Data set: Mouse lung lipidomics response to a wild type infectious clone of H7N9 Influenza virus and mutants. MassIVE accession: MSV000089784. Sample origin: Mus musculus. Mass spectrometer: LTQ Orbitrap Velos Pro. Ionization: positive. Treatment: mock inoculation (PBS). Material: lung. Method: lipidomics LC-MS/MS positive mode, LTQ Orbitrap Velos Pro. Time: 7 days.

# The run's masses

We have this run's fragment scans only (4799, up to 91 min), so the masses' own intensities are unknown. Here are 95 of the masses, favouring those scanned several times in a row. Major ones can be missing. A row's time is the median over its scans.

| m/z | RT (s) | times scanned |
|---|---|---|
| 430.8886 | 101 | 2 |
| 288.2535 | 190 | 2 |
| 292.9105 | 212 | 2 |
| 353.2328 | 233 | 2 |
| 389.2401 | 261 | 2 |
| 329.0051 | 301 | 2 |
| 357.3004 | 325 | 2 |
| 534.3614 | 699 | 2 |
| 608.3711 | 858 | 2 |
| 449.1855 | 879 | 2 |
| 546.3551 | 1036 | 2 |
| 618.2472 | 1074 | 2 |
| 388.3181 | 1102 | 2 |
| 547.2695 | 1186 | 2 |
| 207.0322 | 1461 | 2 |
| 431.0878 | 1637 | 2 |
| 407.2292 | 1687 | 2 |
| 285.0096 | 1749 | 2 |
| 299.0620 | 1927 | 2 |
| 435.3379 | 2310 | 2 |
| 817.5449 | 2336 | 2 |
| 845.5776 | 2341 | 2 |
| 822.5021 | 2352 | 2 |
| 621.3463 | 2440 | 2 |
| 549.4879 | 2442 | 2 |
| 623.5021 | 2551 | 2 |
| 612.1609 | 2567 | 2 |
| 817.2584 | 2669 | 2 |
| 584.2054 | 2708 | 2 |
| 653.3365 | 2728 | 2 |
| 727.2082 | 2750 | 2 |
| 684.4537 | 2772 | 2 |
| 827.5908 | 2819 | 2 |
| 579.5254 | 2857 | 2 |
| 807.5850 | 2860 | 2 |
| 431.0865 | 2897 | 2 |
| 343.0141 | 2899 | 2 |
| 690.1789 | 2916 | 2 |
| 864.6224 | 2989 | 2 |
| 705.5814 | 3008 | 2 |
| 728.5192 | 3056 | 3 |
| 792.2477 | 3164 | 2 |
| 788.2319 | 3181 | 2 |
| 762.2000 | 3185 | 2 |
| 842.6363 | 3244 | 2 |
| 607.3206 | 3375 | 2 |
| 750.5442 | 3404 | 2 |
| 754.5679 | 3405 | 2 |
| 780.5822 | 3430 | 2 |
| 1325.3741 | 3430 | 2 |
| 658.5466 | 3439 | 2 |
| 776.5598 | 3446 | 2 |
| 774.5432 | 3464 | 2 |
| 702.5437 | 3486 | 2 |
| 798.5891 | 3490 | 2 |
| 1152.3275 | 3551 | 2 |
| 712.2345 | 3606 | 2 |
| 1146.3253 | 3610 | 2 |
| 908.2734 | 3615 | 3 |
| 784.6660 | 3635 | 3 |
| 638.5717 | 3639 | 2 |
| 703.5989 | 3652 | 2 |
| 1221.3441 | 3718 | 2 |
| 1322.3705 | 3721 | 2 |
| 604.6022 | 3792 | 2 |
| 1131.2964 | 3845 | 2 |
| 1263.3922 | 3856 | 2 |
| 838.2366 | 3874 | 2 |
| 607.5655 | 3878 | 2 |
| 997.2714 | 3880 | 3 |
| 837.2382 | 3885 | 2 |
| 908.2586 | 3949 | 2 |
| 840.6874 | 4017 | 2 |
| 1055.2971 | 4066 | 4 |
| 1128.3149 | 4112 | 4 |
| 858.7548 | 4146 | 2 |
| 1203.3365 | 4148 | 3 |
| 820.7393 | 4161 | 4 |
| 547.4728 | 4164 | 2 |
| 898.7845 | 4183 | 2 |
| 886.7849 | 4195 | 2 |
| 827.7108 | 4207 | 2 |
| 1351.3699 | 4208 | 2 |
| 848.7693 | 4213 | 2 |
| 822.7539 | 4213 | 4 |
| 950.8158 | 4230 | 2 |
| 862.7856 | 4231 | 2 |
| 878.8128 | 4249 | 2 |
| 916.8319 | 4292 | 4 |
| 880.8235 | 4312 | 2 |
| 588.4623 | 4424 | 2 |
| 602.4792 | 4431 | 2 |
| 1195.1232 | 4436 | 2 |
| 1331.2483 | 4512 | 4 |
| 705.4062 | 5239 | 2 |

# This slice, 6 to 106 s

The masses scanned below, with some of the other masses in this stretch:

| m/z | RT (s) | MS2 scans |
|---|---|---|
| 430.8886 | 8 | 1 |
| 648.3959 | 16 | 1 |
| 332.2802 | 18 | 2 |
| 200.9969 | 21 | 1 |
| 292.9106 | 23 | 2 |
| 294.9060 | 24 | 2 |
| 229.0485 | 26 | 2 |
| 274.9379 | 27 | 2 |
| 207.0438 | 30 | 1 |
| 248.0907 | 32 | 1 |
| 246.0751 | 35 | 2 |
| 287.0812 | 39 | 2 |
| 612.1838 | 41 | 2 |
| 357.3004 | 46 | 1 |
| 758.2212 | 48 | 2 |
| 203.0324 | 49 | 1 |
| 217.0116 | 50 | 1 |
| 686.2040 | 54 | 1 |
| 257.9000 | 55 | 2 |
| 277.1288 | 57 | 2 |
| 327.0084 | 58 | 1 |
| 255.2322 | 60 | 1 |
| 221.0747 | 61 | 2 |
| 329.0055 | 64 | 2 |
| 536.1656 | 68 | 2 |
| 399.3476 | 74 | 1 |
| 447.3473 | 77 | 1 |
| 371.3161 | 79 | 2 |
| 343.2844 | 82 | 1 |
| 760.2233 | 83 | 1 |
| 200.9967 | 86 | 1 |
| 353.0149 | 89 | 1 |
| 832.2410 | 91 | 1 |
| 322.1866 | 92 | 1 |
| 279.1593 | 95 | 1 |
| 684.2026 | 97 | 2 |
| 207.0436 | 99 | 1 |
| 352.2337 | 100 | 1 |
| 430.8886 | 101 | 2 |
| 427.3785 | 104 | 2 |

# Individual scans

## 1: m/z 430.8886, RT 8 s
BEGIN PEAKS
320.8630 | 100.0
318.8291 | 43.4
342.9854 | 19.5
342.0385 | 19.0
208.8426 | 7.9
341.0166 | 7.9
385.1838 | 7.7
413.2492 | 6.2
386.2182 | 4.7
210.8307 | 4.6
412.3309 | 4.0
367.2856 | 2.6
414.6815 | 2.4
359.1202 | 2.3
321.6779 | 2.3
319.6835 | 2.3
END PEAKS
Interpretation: Likely inorganic or metal-containing ion. This scan alone may not settle the call.

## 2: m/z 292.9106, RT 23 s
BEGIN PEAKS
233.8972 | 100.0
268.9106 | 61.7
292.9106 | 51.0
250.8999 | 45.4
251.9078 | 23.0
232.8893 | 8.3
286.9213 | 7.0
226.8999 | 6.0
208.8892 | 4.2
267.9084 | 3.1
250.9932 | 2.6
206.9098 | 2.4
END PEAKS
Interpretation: Likely inorganic or metal-containing ion.

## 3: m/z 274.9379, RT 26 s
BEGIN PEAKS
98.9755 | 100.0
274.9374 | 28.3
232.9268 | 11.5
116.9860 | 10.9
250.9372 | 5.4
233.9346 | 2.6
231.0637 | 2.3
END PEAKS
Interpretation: Likely inorganic or metal-containing ion.

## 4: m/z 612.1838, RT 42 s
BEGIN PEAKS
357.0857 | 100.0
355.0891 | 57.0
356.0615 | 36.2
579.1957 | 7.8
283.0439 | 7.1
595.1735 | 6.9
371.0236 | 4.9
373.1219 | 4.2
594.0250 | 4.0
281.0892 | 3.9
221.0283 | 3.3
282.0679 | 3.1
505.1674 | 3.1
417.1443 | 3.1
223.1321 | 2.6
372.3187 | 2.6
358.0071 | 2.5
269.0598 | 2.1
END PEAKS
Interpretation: Likely siloxane background ion. This scan alone may not settle the call.

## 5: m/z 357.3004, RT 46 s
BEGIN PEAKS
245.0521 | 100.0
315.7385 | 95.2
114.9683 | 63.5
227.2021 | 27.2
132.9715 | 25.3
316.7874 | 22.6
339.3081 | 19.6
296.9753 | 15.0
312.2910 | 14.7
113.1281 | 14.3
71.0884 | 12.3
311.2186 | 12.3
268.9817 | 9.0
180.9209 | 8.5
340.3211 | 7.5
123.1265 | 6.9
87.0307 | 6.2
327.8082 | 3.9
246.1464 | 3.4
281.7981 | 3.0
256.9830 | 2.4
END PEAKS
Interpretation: Ion formula probably C21H41O4+. This scan alone may not settle the call. Some main peaks are unassigned, so the spectrum may be mixed.

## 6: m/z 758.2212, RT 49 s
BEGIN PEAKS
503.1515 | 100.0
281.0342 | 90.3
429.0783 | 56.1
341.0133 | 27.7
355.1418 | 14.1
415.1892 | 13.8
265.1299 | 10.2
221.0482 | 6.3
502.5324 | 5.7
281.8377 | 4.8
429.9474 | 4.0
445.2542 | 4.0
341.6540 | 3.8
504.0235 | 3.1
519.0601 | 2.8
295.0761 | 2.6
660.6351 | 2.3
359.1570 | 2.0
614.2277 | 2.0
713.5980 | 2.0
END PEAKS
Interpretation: Likely siloxane background ion. This scan alone may not settle the call.

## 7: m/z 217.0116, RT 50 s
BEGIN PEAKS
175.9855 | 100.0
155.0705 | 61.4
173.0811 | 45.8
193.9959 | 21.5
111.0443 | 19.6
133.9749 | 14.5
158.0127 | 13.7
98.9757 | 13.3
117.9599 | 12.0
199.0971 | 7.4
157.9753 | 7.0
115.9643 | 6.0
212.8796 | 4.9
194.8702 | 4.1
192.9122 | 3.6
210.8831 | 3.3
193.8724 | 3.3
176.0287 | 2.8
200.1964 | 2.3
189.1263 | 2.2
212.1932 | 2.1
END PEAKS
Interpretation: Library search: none. No confident formula.

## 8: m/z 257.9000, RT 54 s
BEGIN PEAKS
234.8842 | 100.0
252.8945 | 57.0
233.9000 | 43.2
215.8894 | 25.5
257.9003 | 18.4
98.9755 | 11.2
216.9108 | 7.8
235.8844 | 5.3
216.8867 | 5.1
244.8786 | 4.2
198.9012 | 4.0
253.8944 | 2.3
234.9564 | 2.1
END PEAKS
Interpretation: Likely inorganic or metal-containing ion.

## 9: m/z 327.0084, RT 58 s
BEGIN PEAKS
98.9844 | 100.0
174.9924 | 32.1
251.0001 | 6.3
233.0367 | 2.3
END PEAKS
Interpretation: Ion formula probably C9H19Cl3O4P+.
Possible structures for C9H18Cl3O4P [M+H]+ (probability): 19% Tris(2-chloropropyl) phosphate, CC(Cl)COP(=O)(OCC(C)Cl)OCC(C)Cl | 17% Tris(1-chloro-2-propyl)phosphate, CC(CCl)OP(=O)(OC(C)CCl)OC(C)CCl | 6% bis(1-chloropropan-2-yl) 2-chloropropyl phosphate, CC(Cl)COP(=O)(OC(C)CCl)OC(C)CCl | 4% 1-chloropropan-2-yl bis(2-chloropropyl) phosphate, CC(Cl)COP(=O)(OCC(C)Cl)OC(C)CCl | 4% Tris(3-chloropropyl) phosphate, O=P(OCCCCl)(OCCCCl)OCCCCl | 50% not listed

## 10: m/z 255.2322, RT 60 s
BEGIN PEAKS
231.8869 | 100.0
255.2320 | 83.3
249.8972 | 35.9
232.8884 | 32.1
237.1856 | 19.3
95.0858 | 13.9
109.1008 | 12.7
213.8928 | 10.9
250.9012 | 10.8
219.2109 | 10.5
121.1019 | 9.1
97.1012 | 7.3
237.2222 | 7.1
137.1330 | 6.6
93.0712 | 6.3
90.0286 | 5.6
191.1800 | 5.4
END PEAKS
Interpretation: The ion is C16H31O2+. This scan alone may not settle the call. Some main peaks are unassigned, so the spectrum may be mixed.

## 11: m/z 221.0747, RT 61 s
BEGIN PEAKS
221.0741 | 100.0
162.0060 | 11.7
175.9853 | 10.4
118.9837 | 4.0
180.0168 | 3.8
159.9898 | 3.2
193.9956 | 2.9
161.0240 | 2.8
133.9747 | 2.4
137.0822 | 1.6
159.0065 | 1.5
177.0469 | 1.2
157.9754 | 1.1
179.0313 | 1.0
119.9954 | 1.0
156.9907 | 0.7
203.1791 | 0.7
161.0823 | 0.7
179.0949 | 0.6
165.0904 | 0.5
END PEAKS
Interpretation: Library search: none. No confident formula. Fragments with one fitting formula: 161.0823 C8H9N4+.

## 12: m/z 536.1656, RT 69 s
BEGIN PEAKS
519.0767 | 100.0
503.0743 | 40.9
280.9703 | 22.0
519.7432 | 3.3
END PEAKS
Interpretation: Likely siloxane background ion. This scan alone may not settle the call.

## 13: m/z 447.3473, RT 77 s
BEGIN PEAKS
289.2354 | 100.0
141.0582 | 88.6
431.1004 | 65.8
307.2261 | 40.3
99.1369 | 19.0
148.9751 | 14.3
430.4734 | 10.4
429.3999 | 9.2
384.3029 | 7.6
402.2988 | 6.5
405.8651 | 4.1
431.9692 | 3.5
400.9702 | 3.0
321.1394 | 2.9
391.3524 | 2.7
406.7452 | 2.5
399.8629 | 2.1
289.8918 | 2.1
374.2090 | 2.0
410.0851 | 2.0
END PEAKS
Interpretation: Ion formula probably C28H47O4+. This scan alone may not settle the call. Some main peaks are unassigned, so the spectrum may be mixed.

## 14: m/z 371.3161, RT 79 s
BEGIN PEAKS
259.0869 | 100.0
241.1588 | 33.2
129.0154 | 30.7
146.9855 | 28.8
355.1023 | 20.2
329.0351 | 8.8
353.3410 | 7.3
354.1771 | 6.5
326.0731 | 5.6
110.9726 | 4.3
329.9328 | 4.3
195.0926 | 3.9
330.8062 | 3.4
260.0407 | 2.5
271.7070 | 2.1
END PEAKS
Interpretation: The ion is C22H43O4+. This scan alone may not settle the call. Some main peaks are unassigned, so the spectrum may be mixed.

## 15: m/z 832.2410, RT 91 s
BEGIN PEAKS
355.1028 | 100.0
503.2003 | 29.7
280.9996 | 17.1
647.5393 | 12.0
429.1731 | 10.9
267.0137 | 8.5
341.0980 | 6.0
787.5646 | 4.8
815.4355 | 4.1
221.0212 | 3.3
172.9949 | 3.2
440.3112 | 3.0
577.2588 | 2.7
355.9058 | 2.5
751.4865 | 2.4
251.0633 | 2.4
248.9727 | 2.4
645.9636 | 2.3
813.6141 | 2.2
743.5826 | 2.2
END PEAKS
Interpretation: Likely siloxane background ion. This scan alone may not settle the call.

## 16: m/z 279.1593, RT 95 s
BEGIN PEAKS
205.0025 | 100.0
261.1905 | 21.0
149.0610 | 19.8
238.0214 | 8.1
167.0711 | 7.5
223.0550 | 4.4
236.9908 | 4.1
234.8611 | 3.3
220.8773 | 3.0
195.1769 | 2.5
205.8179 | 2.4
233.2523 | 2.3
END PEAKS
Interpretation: The ion is C16H23O4+. This scan alone may not settle the call. Some main peaks are unassigned, so the spectrum may be mixed.

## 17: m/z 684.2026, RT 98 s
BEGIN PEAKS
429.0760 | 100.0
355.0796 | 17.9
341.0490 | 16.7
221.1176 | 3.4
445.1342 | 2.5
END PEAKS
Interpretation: Likely siloxane background ion. This scan alone may not settle the call.

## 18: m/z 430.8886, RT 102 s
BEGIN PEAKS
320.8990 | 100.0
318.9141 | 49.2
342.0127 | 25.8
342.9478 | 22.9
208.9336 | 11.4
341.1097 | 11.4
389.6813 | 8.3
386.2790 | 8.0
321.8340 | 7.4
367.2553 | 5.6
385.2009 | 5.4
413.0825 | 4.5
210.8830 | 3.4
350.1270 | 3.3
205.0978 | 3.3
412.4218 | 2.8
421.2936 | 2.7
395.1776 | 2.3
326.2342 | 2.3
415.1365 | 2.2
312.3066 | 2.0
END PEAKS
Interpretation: Likely inorganic or metal-containing ion. This scan alone may not settle the call.

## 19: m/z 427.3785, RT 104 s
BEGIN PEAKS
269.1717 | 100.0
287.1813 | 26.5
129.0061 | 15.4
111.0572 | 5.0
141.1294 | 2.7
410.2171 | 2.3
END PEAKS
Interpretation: The ion is C26H51O4+. This scan alone may not settle the call. Some main peaks are unassigned, so the spectrum may be mixed.

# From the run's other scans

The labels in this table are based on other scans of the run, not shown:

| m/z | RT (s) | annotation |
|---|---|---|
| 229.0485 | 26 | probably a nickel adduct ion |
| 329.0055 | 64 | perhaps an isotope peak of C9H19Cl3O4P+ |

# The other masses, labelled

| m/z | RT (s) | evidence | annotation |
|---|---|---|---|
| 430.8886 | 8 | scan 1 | probably an inorganic or metal-containing ion |
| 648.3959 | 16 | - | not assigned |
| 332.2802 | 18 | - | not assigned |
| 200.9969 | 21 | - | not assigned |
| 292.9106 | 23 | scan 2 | probably an inorganic or metal-containing ion |
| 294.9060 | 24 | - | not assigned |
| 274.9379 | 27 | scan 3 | probably an inorganic or metal-containing ion |
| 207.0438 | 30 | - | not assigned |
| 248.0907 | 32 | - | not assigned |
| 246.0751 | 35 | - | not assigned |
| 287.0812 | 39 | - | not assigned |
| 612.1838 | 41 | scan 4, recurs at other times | probably a siloxane background ion (perhaps background, or a peak's tail) |
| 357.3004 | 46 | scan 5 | tentatively C21H41O4+ (the spectrum may be mixed) |
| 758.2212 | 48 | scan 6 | probably a siloxane background ion |
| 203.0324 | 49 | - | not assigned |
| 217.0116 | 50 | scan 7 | not assigned |
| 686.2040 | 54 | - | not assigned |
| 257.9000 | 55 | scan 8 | probably an inorganic or metal-containing ion |
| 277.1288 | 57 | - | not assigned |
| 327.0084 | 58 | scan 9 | tentatively C9H19Cl3O4P+ |
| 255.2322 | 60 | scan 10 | probably C16H31O2+ (the spectrum may be mixed) |
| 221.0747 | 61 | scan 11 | not assigned |
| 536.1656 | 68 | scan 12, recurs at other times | probably a siloxane background ion (perhaps background, or a peak's tail) |
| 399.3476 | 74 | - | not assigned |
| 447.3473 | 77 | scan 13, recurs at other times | tentatively C28H47O4+ (the spectrum may be mixed) (perhaps background, or a peak's tail) |
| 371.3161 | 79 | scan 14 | probably C22H43O4+ (the spectrum may be mixed) |
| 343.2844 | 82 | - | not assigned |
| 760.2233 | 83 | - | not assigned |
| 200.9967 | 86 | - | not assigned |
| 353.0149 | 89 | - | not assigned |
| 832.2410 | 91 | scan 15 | probably a siloxane background ion |
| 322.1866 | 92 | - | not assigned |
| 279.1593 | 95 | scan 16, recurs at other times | probably C16H23O4+ (the spectrum may be mixed) (perhaps background, or a peak's tail) |
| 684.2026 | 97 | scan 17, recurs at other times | probably a siloxane background ion (perhaps background, or a peak's tail) |
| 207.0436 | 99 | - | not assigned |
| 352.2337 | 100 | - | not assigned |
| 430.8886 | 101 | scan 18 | probably an inorganic or metal-containing ion |
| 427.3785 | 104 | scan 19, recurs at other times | probably C26H51O4+ (the spectrum may be mixed) (perhaps background, or a peak's tail) |